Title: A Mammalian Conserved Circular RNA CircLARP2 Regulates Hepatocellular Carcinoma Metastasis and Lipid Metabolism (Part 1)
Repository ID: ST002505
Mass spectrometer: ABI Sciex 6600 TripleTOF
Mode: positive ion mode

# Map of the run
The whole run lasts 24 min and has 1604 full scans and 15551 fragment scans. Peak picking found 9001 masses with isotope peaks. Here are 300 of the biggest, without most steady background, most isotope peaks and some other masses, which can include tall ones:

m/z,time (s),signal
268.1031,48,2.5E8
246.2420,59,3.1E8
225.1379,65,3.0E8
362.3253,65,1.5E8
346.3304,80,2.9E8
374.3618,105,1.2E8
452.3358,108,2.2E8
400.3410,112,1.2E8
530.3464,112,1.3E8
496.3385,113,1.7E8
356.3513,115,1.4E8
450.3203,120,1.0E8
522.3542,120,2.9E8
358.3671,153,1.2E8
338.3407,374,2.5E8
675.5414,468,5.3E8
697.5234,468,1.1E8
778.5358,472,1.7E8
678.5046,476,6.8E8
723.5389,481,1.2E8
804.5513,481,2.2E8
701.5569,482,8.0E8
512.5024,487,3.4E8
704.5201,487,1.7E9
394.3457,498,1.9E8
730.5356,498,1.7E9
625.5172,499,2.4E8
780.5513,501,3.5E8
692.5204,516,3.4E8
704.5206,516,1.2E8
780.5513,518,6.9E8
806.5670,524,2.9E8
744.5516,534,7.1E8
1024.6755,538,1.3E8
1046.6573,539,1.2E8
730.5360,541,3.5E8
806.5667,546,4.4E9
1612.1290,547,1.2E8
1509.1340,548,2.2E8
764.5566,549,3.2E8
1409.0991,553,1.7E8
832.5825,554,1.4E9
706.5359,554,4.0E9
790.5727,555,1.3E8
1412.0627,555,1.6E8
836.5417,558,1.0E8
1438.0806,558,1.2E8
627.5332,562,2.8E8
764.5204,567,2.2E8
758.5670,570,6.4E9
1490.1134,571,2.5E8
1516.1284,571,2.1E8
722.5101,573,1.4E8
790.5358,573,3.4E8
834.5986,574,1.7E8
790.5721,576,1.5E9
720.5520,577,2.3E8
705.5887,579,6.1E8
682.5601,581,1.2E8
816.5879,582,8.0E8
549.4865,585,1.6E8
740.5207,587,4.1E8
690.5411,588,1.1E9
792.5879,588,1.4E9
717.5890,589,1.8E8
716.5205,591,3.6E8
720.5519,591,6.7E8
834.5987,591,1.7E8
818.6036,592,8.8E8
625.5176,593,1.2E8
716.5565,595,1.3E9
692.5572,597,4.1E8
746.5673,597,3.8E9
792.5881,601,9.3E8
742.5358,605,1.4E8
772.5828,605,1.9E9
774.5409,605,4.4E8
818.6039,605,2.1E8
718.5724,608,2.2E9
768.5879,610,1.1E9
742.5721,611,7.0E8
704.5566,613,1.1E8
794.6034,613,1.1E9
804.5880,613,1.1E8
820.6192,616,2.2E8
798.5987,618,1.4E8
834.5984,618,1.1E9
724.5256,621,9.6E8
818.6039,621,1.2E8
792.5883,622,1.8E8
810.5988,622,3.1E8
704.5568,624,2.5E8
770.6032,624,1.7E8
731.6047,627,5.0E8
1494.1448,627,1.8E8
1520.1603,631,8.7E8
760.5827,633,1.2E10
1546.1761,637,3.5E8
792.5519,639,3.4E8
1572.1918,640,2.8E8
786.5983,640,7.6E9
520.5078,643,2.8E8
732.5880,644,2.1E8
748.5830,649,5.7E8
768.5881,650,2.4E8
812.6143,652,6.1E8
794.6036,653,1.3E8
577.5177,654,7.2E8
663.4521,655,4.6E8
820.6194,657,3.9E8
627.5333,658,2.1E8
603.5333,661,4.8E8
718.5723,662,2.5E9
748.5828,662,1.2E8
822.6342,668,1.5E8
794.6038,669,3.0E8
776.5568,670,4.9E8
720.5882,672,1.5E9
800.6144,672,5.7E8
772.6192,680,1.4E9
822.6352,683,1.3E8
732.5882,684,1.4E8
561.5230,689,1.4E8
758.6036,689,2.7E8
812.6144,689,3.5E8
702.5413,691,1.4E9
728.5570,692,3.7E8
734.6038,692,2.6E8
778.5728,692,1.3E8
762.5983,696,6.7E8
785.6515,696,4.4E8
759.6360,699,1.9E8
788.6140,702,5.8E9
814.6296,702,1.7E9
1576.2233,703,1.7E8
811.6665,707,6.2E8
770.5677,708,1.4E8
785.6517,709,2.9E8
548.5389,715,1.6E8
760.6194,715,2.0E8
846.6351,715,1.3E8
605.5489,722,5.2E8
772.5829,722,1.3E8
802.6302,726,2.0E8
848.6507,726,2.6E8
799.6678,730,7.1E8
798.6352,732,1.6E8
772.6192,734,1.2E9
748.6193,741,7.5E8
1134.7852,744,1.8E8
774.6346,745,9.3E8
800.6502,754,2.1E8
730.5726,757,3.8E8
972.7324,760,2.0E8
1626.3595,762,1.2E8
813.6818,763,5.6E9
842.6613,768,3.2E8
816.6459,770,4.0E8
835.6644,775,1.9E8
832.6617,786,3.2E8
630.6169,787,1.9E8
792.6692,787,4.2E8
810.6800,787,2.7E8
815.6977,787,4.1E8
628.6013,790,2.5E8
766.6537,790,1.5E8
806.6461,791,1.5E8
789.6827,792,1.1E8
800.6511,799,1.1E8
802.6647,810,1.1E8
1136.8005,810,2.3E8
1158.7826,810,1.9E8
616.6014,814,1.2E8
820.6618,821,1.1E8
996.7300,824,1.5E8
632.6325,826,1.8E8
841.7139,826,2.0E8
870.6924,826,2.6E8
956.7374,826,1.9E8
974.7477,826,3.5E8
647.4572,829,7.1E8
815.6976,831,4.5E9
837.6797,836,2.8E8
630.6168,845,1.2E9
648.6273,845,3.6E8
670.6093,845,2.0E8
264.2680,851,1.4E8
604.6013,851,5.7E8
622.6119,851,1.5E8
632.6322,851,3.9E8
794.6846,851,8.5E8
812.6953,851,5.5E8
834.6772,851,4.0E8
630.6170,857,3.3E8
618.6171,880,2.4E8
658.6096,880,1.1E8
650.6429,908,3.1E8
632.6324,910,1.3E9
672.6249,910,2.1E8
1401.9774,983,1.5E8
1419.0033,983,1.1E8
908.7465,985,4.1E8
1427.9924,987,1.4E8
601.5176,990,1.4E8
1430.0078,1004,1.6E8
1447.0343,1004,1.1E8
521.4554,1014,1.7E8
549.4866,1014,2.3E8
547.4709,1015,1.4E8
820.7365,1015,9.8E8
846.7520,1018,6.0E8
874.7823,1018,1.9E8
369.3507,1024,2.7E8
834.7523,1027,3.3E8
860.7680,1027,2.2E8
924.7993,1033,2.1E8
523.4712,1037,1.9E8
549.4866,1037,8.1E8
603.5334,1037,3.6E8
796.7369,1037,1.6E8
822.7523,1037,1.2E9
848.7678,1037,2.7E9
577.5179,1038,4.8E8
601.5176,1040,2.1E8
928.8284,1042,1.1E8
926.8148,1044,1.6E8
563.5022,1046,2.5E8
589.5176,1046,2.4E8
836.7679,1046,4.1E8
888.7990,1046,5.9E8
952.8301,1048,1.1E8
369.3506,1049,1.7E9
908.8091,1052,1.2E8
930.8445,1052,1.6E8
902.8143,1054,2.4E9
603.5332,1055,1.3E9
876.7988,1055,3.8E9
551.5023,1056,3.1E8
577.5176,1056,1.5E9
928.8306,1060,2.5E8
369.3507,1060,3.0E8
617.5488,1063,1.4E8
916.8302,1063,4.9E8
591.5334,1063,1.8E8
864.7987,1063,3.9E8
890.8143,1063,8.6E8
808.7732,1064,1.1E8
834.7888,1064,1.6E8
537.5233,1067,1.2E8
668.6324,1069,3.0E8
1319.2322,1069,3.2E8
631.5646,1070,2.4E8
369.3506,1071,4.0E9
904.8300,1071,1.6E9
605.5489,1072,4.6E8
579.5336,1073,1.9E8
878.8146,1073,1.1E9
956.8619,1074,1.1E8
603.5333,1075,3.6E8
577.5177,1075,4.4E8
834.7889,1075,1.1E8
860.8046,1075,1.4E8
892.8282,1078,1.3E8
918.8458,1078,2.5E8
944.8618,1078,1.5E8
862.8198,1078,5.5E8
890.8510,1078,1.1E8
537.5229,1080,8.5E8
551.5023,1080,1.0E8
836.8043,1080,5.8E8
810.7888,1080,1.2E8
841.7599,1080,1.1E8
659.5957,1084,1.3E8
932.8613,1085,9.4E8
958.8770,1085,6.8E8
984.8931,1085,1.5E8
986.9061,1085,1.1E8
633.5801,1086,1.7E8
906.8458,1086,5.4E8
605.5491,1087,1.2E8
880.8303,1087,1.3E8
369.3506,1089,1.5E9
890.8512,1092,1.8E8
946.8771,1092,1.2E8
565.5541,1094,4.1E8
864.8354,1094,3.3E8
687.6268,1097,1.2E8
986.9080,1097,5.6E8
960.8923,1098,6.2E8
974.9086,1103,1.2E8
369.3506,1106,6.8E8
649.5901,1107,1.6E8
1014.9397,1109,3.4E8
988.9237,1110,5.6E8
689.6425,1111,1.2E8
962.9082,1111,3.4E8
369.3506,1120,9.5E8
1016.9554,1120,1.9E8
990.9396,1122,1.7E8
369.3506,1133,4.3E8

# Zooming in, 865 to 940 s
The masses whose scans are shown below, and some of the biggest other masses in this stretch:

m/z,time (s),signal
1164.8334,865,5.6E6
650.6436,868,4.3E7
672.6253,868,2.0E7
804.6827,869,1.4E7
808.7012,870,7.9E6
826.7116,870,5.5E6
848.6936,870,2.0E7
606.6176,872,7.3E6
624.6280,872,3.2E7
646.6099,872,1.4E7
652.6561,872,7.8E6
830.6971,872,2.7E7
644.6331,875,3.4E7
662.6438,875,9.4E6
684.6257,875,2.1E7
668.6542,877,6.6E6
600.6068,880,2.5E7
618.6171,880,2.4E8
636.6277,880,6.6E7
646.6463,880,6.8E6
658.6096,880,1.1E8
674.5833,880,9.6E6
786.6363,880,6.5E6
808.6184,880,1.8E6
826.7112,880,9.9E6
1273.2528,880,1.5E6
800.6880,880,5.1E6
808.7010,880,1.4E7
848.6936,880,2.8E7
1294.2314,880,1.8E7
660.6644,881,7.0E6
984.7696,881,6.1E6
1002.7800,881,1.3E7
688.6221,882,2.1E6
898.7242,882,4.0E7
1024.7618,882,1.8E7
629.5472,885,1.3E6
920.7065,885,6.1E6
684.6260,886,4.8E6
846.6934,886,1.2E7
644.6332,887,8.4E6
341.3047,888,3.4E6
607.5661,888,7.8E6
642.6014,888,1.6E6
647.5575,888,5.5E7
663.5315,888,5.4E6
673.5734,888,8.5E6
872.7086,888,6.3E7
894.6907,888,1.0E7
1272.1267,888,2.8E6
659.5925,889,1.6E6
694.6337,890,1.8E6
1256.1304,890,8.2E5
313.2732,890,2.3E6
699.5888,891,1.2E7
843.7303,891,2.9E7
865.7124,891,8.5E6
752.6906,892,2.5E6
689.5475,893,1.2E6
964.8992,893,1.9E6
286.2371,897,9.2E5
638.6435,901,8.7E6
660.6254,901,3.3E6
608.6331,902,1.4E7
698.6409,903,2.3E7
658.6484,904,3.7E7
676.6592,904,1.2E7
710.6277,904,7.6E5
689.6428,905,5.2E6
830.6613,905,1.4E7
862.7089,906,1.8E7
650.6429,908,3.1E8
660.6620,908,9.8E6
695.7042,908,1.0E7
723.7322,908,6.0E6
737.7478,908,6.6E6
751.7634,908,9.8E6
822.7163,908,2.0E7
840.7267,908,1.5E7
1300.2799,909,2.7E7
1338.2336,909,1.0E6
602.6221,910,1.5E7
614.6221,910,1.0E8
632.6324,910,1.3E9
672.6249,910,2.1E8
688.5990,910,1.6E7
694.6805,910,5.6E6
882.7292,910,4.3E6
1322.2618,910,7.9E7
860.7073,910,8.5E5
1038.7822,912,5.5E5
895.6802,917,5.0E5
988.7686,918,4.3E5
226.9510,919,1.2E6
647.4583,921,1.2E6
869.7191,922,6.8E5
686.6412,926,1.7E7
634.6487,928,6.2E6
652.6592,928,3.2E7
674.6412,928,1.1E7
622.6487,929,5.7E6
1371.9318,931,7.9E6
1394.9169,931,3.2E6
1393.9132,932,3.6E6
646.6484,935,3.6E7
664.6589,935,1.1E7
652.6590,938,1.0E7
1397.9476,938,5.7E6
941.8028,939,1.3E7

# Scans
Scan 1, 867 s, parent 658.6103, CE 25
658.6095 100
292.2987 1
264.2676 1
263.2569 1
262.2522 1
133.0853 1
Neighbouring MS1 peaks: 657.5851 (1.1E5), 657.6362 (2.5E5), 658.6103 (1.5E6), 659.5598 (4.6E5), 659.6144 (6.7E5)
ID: [M+Na]+ of Cer 41:1;O2, C41H81NO3. Another ion of the same compound would help confirm this.
Peaks: m/z 658.6095 C41H81NNaO3+ precursor; m/z 292.2987 C18H39NNa+; m/z 262.2522 C18H32N+

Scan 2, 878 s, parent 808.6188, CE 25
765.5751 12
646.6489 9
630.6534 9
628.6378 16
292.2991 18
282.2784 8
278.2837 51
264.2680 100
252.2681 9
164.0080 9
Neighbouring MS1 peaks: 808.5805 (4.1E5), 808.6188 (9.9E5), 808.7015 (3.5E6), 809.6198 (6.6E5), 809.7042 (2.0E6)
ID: Likely the lipid PE O-40:2 (C45H88NO7P, [M+Na]+). Another ion of the same compound would help confirm this. The spectrum may be mixed.
Peaks: m/z 765.5751 C43H83NaO7P+; m/z 292.2991 C20H38N+; m/z 282.2784 C18H36NO+; m/z 278.2837 C19H36N+; m/z 264.2680 C18H34N+; m/z 252.2681 C17H34N+; m/z 164.0080 C2H8NNaO4P+

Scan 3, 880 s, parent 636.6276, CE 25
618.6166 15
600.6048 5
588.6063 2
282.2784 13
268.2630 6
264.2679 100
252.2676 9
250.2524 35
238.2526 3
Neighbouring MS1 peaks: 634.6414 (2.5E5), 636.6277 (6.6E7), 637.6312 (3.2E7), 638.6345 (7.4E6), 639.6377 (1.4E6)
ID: This mass peaks at the same time as that of scan 1, and together they fit one molecule, C41H81NO3, as [M+Na]+ there and [M+H]+ here. Fragments are those of a ceramide. Mass fits Cer 41:1;O2, C41H81NO3, as [M+H]+.
Peaks: m/z 282.2784 C18H36NO+; m/z 268.2630 C17H34NO+; m/z 264.2679 C18H34N+; m/z 250.2524 C17H32N+

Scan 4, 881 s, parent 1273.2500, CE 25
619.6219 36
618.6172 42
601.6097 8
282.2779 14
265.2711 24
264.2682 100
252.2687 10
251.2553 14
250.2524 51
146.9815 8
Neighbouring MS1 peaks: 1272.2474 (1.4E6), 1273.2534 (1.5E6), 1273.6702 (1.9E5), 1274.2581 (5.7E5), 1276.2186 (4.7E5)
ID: Best ion formula, uncertain: C82H163N2O6+. What was isolated is the M+1 isotope of that ion.

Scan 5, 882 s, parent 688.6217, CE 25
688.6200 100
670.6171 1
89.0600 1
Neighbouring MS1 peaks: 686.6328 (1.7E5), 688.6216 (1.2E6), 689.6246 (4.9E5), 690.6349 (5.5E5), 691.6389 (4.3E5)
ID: Best ion formula, uncertain: C42H83NNaO4+. A better scan would help confirm this.

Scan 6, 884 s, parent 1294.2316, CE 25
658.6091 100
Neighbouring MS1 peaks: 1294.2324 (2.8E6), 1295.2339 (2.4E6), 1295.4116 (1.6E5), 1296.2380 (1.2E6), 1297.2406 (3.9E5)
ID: This mass peaks at the same time as that of scan 1, and the two masses fit one molecule, C41H81NO3, as [M+Na]+ there and [2M+Na]+ here. That would make the ion C82H162N2NaO6+.

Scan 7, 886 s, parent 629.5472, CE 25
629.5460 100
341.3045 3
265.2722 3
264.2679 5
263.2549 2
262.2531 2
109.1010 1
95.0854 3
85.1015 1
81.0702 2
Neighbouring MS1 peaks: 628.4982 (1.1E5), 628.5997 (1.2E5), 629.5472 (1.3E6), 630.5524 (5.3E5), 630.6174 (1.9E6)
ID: Ion formula C39H74NaO4+; adduct and structure open. Another ion of the same compound would help confirm this.
Peaks: m/z 629.5460 C39H74NaO4+ precursor; m/z 341.3045 C21H41O3+; m/z 109.1010 C8H13+; m/z 95.0854 C7H11+; m/z 85.1015 C6H13+; m/z 81.0702 C6H9+

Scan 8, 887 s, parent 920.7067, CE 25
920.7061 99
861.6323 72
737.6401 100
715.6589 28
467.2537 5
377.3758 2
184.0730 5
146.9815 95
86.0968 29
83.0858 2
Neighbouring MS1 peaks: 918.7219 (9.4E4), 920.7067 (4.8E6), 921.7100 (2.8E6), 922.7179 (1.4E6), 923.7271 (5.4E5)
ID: Best ion formula, uncertain: C52H100NNaO8P+. Likely class: Glycerophospholipids.
Peaks: m/z 920.7061 C52H100NNaO8P+ precursor; m/z 861.6323 C49H91NaO8P+; m/z 467.2537 C23H41NaO6P+; m/z 146.9815 C2H5NaO4P+; m/z 86.0968 C5H12N+

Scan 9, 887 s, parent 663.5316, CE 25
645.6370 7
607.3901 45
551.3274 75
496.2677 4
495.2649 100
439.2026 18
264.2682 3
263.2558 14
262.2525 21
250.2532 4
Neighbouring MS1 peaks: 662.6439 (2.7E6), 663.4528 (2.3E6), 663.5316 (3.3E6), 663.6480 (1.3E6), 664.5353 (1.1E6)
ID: Ion formula C39H76KO5+; adduct and structure open. Another ion of the same compound would help confirm this. Some main peaks are unassigned, so the spectrum may be mixed. The spectrum may be mixed.

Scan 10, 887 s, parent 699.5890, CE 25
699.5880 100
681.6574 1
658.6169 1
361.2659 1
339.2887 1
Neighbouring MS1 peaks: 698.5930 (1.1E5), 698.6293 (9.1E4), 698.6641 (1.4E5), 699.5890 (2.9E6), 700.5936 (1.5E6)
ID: Ion formula C43H80NaO5+; adduct and structure open. Another ion of the same compound would help confirm this.

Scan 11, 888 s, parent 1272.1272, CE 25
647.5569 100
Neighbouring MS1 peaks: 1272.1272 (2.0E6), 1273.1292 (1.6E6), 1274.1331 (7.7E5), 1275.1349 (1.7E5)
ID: Elutes with scan 9, and together they fit one molecule, C39H76O5, as [M+K]+ there and [2M+Na]+ here. The ion is then C78H152NaO10+.

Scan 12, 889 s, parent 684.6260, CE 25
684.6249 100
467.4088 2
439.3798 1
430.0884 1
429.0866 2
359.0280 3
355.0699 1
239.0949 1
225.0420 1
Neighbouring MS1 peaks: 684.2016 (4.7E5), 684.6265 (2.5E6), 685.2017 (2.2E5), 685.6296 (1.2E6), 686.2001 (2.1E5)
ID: Likely siloxane background ion.

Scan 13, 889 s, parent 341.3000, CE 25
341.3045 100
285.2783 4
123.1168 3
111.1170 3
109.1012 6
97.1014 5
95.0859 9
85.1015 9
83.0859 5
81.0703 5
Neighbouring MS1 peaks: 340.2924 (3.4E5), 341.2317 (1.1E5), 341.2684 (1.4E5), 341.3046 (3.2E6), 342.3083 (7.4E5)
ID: Low-mass fragments fit 123.1168 C9H15+, 111.1170 C8H15+, 109.1012 C8H13+, 97.1014 C7H13+, 95.0859 C7H11+, 85.1015 C6H13+, 83.0859 C6H11+, 81.0703 C6H9+.

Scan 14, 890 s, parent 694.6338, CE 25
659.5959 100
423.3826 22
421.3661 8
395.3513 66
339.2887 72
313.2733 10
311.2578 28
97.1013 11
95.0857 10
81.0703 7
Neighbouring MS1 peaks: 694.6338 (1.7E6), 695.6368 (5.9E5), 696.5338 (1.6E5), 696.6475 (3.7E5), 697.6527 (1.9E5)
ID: DG 40:2, C43H80O5, [M+NH4]+; diacylglycerol by its class-specific fragments.
Peaks: m/z 659.5959 C43H79O4+; m/z 423.3826 C27H51O3+; m/z 395.3513 C25H47O3+; m/z 339.2887 C21H39O3+; m/z 313.2733 C19H37O3+; m/z 311.2578 C19H35O3+; m/z 97.1013 C7H13+; m/z 95.0857 C7H11+; m/z 81.0703 C6H9+

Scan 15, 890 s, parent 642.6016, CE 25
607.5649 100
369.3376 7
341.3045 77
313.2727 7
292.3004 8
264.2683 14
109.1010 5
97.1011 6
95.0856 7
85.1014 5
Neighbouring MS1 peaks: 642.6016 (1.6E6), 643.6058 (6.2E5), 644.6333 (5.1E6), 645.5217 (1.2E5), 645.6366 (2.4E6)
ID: Appears at about the same time as scan 9, and the two masses fit one molecule, C39H76O5, as [M+K]+ there and [M+NH4]+ here. Level 3: DG 18:0_18:0 | C39H76O5 | [M+NH4]+.
Peaks: m/z 607.5649 C39H75O4+; m/z 369.3376 C23H45O3+; m/z 341.3045 C21H41O3+; m/z 292.3004 C20H38N+; m/z 264.2683 C18H34N+; m/z 109.1010 C8H13+; m/z 97.1011 C7H13+; m/z 95.0856 C7H11+; m/z 85.1014 C6H13+

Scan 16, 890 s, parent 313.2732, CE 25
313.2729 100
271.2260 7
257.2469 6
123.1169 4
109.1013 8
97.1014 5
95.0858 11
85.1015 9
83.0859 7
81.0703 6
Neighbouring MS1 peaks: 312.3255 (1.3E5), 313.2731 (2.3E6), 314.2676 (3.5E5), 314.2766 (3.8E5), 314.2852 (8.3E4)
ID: Likely the lipid MG 16:0 (C19H38O4, [M+H-H2O]+).
Peaks: m/z 313.2729 C19H37O3+ precursor; m/z 271.2260 C16H31O3+; m/z 257.2469 C16H33O2+; m/z 123.1169 C9H15+; m/z 109.1013 C8H13+; m/z 97.1014 C7H13+; m/z 95.0858 C7H11+; m/z 85.1015 C6H13+; m/z 83.0859 C6H11+; m/z 81.0703 C6H9+

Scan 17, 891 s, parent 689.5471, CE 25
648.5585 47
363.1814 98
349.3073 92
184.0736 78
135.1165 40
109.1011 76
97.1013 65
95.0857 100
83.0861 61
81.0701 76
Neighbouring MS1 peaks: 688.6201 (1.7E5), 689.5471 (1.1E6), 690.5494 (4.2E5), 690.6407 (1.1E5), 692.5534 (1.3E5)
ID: Low-mass fragments fit 135.1165 C10H15+, 109.1011 C8H13+, 97.1013 C7H13+, 95.0857 C7H11+, 83.0861 C6H11+, 81.0701 C6H9+. Formula candidates: C38H77N2O6S+, score 0.26.

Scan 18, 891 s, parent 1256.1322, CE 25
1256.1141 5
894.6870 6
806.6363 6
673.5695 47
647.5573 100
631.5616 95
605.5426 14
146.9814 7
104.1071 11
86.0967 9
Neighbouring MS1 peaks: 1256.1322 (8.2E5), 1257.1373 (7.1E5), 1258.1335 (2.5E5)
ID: Low-mass fragments fit 104.1071 C5H14NO+, 86.0967 C5H12N+.

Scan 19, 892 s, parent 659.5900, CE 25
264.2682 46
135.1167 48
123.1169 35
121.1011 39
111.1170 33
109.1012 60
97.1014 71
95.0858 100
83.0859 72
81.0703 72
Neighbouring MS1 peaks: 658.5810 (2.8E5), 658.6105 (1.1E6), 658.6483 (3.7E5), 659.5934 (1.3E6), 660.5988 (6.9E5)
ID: Low-mass fragments fit 135.1167 C10H15+, 123.1169 C9H15+, 121.1011 C9H13+, 111.1170 C8H15+, 109.1012 C8H13+, 97.1014 C7H13+, 95.0858 C7H11+, 83.0859 C6H11+, 81.0703 C6H9+. Formula candidates: C38H79N2O6+, score 0.28.

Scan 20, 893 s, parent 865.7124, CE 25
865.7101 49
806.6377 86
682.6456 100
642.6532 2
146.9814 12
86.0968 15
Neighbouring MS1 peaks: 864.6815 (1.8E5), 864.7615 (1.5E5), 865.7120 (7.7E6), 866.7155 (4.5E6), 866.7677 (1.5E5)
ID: Tentatively the lipid SM 44:1;O2 (C49H99N2O6P, [M+Na]+).
Peaks: m/z 865.7101 C49H99N2NaO6P+ precursor; m/z 682.6456 C44H85NNaO2+; m/z 146.9814 C2H5NaO4P+; m/z 86.0968 C5H12N+

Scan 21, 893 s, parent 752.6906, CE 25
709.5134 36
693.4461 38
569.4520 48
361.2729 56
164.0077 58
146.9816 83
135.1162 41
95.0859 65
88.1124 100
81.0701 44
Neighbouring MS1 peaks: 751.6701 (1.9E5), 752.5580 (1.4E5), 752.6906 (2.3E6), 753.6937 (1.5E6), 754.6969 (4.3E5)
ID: Low-mass fragments fit 95.0859 C7H11+, 88.1124 C5H14N+, 81.0701 C6H9+.

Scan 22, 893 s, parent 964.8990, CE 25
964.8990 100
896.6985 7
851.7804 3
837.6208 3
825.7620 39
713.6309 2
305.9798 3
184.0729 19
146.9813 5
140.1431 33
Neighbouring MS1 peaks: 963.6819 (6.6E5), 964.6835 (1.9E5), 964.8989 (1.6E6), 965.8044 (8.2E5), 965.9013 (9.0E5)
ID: Low-mass fragments fit 140.1431 C9H18N+.

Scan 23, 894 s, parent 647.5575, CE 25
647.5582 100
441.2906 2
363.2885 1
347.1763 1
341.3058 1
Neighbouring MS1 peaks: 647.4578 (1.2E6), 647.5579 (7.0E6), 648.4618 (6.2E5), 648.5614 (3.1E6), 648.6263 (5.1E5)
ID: Comes out with scan 15, and together they fit one molecule, C39H76O5, as [M+NH4]+ there and [M+Na]+ here. So this ion is probably C39H76NaO5+.

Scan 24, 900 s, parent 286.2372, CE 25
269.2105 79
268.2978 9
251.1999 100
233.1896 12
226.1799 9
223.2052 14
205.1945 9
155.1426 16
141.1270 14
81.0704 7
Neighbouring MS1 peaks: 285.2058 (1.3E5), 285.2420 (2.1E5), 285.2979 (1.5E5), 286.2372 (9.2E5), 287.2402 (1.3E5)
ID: C16H32NO3+; most likely C16H28O3 as [M+NH4]+. No structure assigned.
Peaks: m/z 269.2105 C16H29O3+; m/z 251.1999 C16H27O2+; m/z 233.1896 C16H25O+; m/z 226.1799 C13H24NO2+; m/z 223.2052 C15H27O+; m/z 205.1945 C15H25+; m/z 155.1426 C10H19O+; m/z 141.1270 C9H17O+; m/z 81.0704 C6H9+

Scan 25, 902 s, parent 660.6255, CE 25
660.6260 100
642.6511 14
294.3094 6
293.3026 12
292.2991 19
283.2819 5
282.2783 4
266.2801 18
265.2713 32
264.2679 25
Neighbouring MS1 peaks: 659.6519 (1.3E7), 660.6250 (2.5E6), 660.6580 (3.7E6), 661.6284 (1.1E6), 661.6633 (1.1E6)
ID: Ion formula C41H83NNaO3+; adduct and structure open. Another ion of the same compound would help confirm this. The spectrum may be mixed.

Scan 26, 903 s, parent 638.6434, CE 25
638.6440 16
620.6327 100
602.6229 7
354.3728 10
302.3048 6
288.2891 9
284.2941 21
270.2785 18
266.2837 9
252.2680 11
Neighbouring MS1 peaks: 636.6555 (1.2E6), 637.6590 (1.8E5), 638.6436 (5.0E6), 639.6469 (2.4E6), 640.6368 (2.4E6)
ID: Likely the lipid Cer 41:0;O2 (C41H83NO3, [M+H]+).
Peaks: m/z 638.6440 C41H84NO3+ precursor; m/z 620.6327 C41H82NO2+; m/z 602.6229 C41H80NO+; m/z 354.3728 C23H48NO+; m/z 302.3048 C18H40NO2+; m/z 288.2891 C17H38NO2+; m/z 284.2941 C18H38NO+; m/z 270.2785 C17H36NO+; m/z 266.2837 C18H36N+; m/z 252.2680 C17H34N+

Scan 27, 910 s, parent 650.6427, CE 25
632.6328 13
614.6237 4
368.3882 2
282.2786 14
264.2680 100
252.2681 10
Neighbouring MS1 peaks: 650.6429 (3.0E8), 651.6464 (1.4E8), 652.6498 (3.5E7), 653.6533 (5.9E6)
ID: ceramide; Cer 18:1;O2/24:0; C42H83NO3; [M+H]+.
Peaks: m/z 632.6328 C42H82NO2+; m/z 614.6237 C42H80NO+; m/z 282.2786 C18H36NO+; m/z 264.2680 C18H34N+; m/z 252.2681 C17H34N+

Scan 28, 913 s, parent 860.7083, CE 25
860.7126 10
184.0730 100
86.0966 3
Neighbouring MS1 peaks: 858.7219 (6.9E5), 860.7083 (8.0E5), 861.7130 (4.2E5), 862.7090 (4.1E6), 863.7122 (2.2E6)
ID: Fragments are those of a phosphatidylcholine. Mass fits PC 41:0, C49H98NO8P, as [M+H]+.
Peaks: m/z 860.7126 C49H99NO8P+ precursor; m/z 184.0730 C5H15NO4P+

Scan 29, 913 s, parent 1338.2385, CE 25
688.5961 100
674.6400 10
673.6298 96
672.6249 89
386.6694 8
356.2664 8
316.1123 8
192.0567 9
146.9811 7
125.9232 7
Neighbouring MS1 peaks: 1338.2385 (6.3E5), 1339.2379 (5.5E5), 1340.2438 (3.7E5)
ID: Appears at about the same time as scan 27, and the two masses fit one molecule, C42H83NO3, as [M+H]+ there and [2M+K]+ here. So this ion is probably C84H166KN2O6+.

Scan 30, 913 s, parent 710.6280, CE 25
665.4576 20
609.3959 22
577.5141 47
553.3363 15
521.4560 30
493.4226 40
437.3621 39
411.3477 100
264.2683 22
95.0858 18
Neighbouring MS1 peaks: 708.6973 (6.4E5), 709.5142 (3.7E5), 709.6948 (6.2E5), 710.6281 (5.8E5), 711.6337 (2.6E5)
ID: Ion formula C43H84NO6+; adduct and structure open. Likely class: Glycerolipids.
Peaks: m/z 521.4560 C33H61O4+; m/z 437.3621 C27H49O4+; m/z 411.3477 C25H47O4+; m/z 264.2683 C18H34N+; m/z 95.0858 C7H11+

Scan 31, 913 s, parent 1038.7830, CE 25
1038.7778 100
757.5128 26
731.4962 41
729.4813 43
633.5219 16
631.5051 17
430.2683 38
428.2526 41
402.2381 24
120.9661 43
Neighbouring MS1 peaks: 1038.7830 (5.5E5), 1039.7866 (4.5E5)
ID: Not annotated.

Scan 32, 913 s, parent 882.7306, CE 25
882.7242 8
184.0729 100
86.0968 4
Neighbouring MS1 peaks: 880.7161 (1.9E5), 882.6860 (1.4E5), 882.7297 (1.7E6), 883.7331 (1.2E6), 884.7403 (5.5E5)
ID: ether phosphatidylcholine; PC O-44:3; C52H100NO7P; [M+H]+.
Peaks: m/z 882.7242 C52H101NO7P+ precursor; m/z 184.0729 C5H15NO4P+

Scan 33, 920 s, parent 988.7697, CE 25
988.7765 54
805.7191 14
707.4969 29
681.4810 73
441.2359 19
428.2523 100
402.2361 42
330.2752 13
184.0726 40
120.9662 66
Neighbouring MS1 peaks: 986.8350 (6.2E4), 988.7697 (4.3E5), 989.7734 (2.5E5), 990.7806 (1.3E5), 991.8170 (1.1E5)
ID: No confident match or formula.

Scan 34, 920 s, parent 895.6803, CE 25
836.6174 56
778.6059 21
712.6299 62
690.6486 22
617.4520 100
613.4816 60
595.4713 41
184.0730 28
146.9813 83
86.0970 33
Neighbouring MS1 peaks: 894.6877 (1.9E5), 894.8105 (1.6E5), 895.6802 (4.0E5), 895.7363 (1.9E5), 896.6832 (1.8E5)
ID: Low-mass fragments fit 86.0970 C5H12N+.

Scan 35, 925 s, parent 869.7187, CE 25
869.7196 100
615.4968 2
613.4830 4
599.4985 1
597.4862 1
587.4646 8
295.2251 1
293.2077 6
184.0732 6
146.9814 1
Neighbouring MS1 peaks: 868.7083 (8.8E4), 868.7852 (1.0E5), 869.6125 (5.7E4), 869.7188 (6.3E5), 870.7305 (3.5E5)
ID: No annotation.

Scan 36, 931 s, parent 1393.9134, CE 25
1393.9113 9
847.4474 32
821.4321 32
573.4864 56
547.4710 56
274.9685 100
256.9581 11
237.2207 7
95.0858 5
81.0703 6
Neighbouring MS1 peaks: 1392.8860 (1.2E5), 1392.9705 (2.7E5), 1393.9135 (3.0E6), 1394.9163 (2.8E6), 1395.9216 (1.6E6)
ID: Tentatively the lipid CL 66:5 (C75H136O17P2, [M+Na]+). Some main peaks are unassigned, so the spectrum may be mixed.

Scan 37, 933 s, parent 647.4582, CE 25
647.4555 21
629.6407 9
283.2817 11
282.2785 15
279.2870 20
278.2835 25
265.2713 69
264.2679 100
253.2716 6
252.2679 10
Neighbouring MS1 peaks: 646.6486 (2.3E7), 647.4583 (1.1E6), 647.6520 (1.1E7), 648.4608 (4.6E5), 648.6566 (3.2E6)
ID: Best ion formula, uncertain: C42H64O3P+. A better scan would help confirm this. Some main peaks are unassigned, so the spectrum may be mixed. The spectrum may be mixed.

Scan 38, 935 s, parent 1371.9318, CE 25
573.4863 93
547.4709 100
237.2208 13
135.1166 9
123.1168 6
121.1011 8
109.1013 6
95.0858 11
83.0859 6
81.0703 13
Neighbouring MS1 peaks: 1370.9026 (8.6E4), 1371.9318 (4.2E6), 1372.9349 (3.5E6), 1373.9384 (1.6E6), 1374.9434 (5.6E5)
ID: Comes out with scan 36, and together they fit one molecule, C75H136O17P2, as [M+Na]+ there and [M+H]+ here. So this ion is probably C75H137O17P2+.

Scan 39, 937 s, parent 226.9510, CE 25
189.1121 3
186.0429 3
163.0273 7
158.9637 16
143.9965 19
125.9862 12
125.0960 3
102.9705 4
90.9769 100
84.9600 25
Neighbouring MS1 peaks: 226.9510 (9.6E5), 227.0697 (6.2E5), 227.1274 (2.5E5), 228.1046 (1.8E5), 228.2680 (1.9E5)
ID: Likely salt cluster ion. The spectrum may be mixed.

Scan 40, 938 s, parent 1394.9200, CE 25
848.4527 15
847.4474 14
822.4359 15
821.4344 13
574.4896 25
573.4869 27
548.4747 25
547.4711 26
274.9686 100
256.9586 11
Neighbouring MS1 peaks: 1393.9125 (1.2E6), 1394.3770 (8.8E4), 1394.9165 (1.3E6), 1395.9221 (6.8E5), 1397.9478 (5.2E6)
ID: Best ion formula, uncertain: C75H136NaO17P2+. What was isolated is the M+1 isotope of that ion.

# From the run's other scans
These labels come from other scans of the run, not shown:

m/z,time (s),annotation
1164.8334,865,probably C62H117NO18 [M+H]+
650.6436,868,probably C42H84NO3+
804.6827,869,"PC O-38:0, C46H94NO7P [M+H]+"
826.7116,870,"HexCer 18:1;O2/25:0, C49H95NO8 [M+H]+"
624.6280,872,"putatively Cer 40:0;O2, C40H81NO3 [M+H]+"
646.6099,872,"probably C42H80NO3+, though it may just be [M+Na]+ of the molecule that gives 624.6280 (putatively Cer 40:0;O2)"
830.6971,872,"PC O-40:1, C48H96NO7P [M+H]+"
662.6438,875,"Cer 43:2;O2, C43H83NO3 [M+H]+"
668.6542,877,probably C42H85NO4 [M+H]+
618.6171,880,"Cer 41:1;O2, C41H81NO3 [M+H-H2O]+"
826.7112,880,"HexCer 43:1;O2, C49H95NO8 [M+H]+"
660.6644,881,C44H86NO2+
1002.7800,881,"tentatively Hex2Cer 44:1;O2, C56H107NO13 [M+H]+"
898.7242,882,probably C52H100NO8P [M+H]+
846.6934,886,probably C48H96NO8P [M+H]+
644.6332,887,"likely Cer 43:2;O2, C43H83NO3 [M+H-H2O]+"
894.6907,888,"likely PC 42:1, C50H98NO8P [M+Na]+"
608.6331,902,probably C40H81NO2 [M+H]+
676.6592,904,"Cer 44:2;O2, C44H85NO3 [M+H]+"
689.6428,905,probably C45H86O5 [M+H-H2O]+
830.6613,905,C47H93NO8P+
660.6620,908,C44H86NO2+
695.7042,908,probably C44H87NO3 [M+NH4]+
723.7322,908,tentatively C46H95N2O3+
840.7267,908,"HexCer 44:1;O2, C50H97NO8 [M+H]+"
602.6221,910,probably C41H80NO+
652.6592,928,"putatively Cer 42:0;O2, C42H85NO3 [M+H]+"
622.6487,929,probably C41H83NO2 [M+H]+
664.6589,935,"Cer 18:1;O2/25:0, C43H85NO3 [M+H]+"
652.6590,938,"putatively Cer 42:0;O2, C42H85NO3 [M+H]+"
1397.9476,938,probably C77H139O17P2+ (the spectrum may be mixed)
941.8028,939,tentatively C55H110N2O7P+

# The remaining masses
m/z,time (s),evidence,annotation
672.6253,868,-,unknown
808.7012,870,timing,probably [M+H-H2O]+ of the molecule that gives 826.7116 (HexCer 18:1;O2/25:0)
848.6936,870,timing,probably [M+Na]+ of the molecule that gives 826.7116 (HexCer 18:1;O2/25:0)
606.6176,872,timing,probably [M+H-H2O]+ of the molecule that gives 624.6280 (putatively Cer 40:0;O2)
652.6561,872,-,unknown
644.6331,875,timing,probably [M+H-H2O]+ of the molecule that gives 662.6438 (Cer 43:2;O2)
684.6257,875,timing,probably [M+Na]+ of the molecule that gives 662.6438 (Cer 43:2;O2)
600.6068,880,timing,probably [M+H-2H2O]+ of the molecule that gives 618.6171 (Cer 41:1;O2)
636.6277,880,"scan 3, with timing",probably [M+H]+ of the molecule that gives 658.6096 (likely Cer 41:1;O2)
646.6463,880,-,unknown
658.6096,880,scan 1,"likely Cer 41:1;O2, C41H81NO3 [M+Na]+"
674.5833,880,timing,probably [M+K]+ of the molecule that gives 658.6096 (likely Cer 41:1;O2)
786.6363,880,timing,probably [M+H]+ of the molecule that gives 808.6184 (likely PE O-40:2)
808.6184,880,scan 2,"likely PE O-40:2, C45H88NO7P [M+Na]+ (the spectrum may be mixed)"
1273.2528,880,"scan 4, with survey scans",probably an isotope peak of 1272.2489
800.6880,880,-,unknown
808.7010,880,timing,probably [M+H-H2O]+ of the molecule that gives 826.7112 (HexCer 43:1;O2)
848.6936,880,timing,probably [M+Na]+ of the molecule that gives 826.7112 (HexCer 43:1;O2)
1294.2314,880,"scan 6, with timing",probably [2M+Na]+ of the molecule that gives 658.6096 (likely Cer 41:1;O2)
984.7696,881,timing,probably [M+H-H2O]+ of the molecule that gives 1002.7800 (tentatively Hex2Cer 44:1;O2)
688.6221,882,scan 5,tentatively C42H83NNaO4+
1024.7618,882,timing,probably [M+Na]+ of the molecule that gives 1002.7800 (tentatively Hex2Cer 44:1;O2)
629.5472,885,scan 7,probably C39H74NaO4+
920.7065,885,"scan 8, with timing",probably [M+Na]+ of the molecule that gives 898.7242 (C52H100NO8P)
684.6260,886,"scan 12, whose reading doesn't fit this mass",unknown
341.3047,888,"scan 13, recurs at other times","unknown (perhaps background, or a peak's tail)"
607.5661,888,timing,probably [M+H-H2O]+ of the molecule that gives 642.6014 (DG 18:0_18:0)
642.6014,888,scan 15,"DG 18:0_18:0, C39H76O5 [M+NH4]+"
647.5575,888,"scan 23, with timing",probably [M+Na]+ of the molecule that gives 642.6014 (DG 18:0_18:0)
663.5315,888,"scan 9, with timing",probably [M+K]+ of the molecule that gives 642.6014 (DG 18:0_18:0)
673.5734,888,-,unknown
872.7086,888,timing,probably [M+H]+ of the molecule that gives 894.6907 (likely PC 42:1)
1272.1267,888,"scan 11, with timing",probably [2M+Na]+ of the molecule that gives 642.6014 (DG 18:0_18:0)
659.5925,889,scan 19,unknown
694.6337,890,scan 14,"DG 40:2, C43H80O5 [M+NH4]+"
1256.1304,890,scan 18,unknown
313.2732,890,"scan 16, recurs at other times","likely MG 16:0, C19H38O4 [M+H-H2O]+ (perhaps background, or a peak's tail)"
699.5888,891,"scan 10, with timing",probably [M+Na]+ of the molecule that gives 694.6337 (DG 40:2)
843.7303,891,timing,probably [M+H]+ of the molecule that gives 865.7124 (tentatively SM 44:1;O2)
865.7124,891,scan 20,"tentatively SM 44:1;O2, C49H99N2O6P [M+Na]+"
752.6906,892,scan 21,unknown
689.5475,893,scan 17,unknown
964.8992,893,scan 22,unknown
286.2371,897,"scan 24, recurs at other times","probably C16H28O3 [M+NH4]+ (perhaps background, or a peak's tail)"
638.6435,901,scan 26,"likely Cer 41:0;O2, C41H83NO3 [M+H]+"
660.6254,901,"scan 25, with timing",probably [M+Na]+ of the molecule that gives 638.6435 (likely Cer 41:0;O2)
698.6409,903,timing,probably [M+Na]+ of the molecule that gives 676.6592 (Cer 44:2;O2)
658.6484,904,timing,probably [M+H-H2O]+ of the molecule that gives 676.6592 (Cer 44:2;O2)
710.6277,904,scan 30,C43H84NO6+
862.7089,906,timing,probably [M+Na]+ of the molecule that gives 840.7267 (HexCer 44:1;O2)
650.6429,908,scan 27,"Cer 18:1;O2/24:0, C42H83NO3 [M+H]+"
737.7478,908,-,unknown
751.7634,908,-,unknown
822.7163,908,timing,probably [M+H-H2O]+ of the molecule that gives 840.7267 (HexCer 44:1;O2)
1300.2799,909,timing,probably [2M+H]+ of the molecule that gives 650.6429 (Cer 18:1;O2/24:0)
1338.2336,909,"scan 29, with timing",probably [2M+K]+ of the molecule that gives 650.6429 (Cer 18:1;O2/24:0)
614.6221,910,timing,probably [M+H-2H2O]+ of the molecule that gives 650.6429 (Cer 18:1;O2/24:0)
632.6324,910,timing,probably [M+H-H2O]+ of the molecule that gives 650.6429 (Cer 18:1;O2/24:0)
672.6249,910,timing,probably [M+Na]+ of the molecule that gives 650.6429 (Cer 18:1;O2/24:0)
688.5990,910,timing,probably [M+K]+ of the molecule that gives 650.6429 (Cer 18:1;O2/24:0)
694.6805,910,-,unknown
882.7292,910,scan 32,"PC O-44:3, C52H100NO7P [M+H]+"
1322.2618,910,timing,probably [2M+Na]+ of the molecule that gives 650.6429 (Cer 18:1;O2/24:0)
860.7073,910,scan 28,"PC 41:0, C49H98NO8P [M+H]+"
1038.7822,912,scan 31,unknown
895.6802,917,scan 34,unknown
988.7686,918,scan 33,unknown
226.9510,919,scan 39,probably a salt cluster ion
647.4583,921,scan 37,tentatively C42H64O3P+ (the spectrum may be mixed)
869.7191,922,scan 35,unknown
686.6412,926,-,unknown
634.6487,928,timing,probably [M+H-H2O]+ of the molecule that gives 652.6592 (putatively Cer 42:0;O2)
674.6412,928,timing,probably [M+Na]+ of the molecule that gives 652.6592 (putatively Cer 42:0;O2)
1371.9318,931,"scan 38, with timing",probably [M+H]+ of the molecule that gives 1393.9132 (tentatively CL 66:5)
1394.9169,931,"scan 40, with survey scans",probably an isotope peak of 1393.9132
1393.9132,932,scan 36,"tentatively CL 66:5, C75H136O17P2 [M+Na]+ (the spectrum may be mixed)"
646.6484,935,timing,probably [M+H-H2O]+ of the molecule that gives 664.6589 (Cer 18:1;O2/25:0)

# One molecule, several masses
- At 870 s, 3 masses probably come from one molecule, HexCer 18:1;O2/25:0 (C49H95NO8): 826.7116 [M+H]+, 848.6936 [M+Na]+ and 808.7012 [M+H-H2O]+.
- At 872 s, 2 masses probably come from one molecule, putatively Cer 40:0;O2 (C40H81NO3): 624.6280 [M+H]+ and 606.6176 [M+H-H2O]+.
- At 875 s, 3 masses probably come from one molecule, Cer 43:2;O2 (C43H83NO3): 662.6438 [M+H]+, 684.6257 [M+Na]+ and 644.6331 [M+H-H2O]+.
- At 880 s, 4 masses probably come from one molecule, likely Cer 41:1;O2 (C41H81NO3): 658.6096 [M+Na]+, 636.6277 [M+H]+, 674.5833 [M+K]+ and 1294.2314 [2M+Na]+.
- At 880 s, 2 masses probably come from one molecule, likely PE O-40:2 (C45H88NO7P): 808.6184 [M+Na]+ and 786.6363 [M+H]+.
- At 880 s, 3 masses probably come from one molecule, HexCer 43:1;O2 (C49H95NO8): 826.7112 [M+H]+, 848.6936 [M+Na]+ and 808.7010 [M+H-H2O]+.
- At 880 s, 2 masses probably come from one molecule, Cer 41:1;O2 (C41H81NO3): 618.6171 [M+H-H2O]+ and 600.6068 [M+H-2H2O]+.
- At 881 s, 3 masses probably come from one molecule, tentatively Hex2Cer 44:1;O2 (C56H107NO13): 1002.7800 [M+H]+, 1024.7618 [M+Na]+ and 984.7696 [M+H-H2O]+.
- At 882 s, 2 masses probably come from one molecule, C52H100NO8P: 898.7242 [M+H]+ and 920.7065 [M+Na]+.
- At 888 s, 5 masses probably come from one molecule, DG 18:0_18:0 (C39H76O5): 642.6014 [M+NH4]+, 647.5575 [M+Na]+, 663.5315 [M+K]+, 607.5661 [M+H-H2O]+ and 1272.1267 [2M+Na]+.
- At 888 s, 2 masses probably come from one molecule, likely PC 42:1 (C50H98NO8P): 894.6907 [M+Na]+ and 872.7086 [M+H]+.
- At 890 s, 2 masses probably come from one molecule, DG 40:2 (C43H80O5): 694.6337 [M+NH4]+ and 699.5888 [M+Na]+.
- At 891 s, 2 masses probably come from one molecule, tentatively SM 44:1;O2 (C49H99N2O6P): 865.7124 [M+Na]+ and 843.7303 [M+H]+.
- At 901 s, 2 masses probably come from one molecule, likely Cer 41:0;O2 (C41H83NO3): 638.6435 [M+H]+ and 660.6254 [M+Na]+.
- At 904 s, 3 masses probably come from one molecule, Cer 44:2;O2 (C44H85NO3): 676.6592 [M+H]+, 698.6409 [M+Na]+ and 658.6484 [M+H-H2O]+.
- At 908 s, 8 masses probably come from one molecule, Cer 18:1;O2/24:0 (C42H83NO3): 650.6429 [M+H]+, 672.6249 [M+Na]+, 688.5990 [M+K]+, 632.6324 [M+H-H2O]+, 614.6221 [M+H-2H2O]+, 1300.2799 [2M+H]+, 1322.2618 [2M+Na]+ and 1338.2336 [2M+K]+.
- At 908 s, 3 masses probably come from one molecule, HexCer 44:1;O2 (C50H97NO8): 840.7267 [M+H]+, 862.7089 [M+Na]+ and 822.7163 [M+H-H2O]+.
- At 928 s, 3 masses probably come from one molecule, putatively Cer 42:0;O2 (C42H85NO3): 652.6592 [M+H]+, 674.6412 [M+Na]+ and 634.6487 [M+H-H2O]+.
- At 932 s, 2 masses probably come from one molecule, tentatively CL 66:5 (C75H136O17P2): 1393.9132 [M+Na]+ and 1371.9318 [M+H]+.
- At 935 s, 2 masses probably come from one molecule, Cer 18:1;O2/25:0 (C43H85NO3): 664.6589 [M+H]+ and 646.6484 [M+H-H2O]+.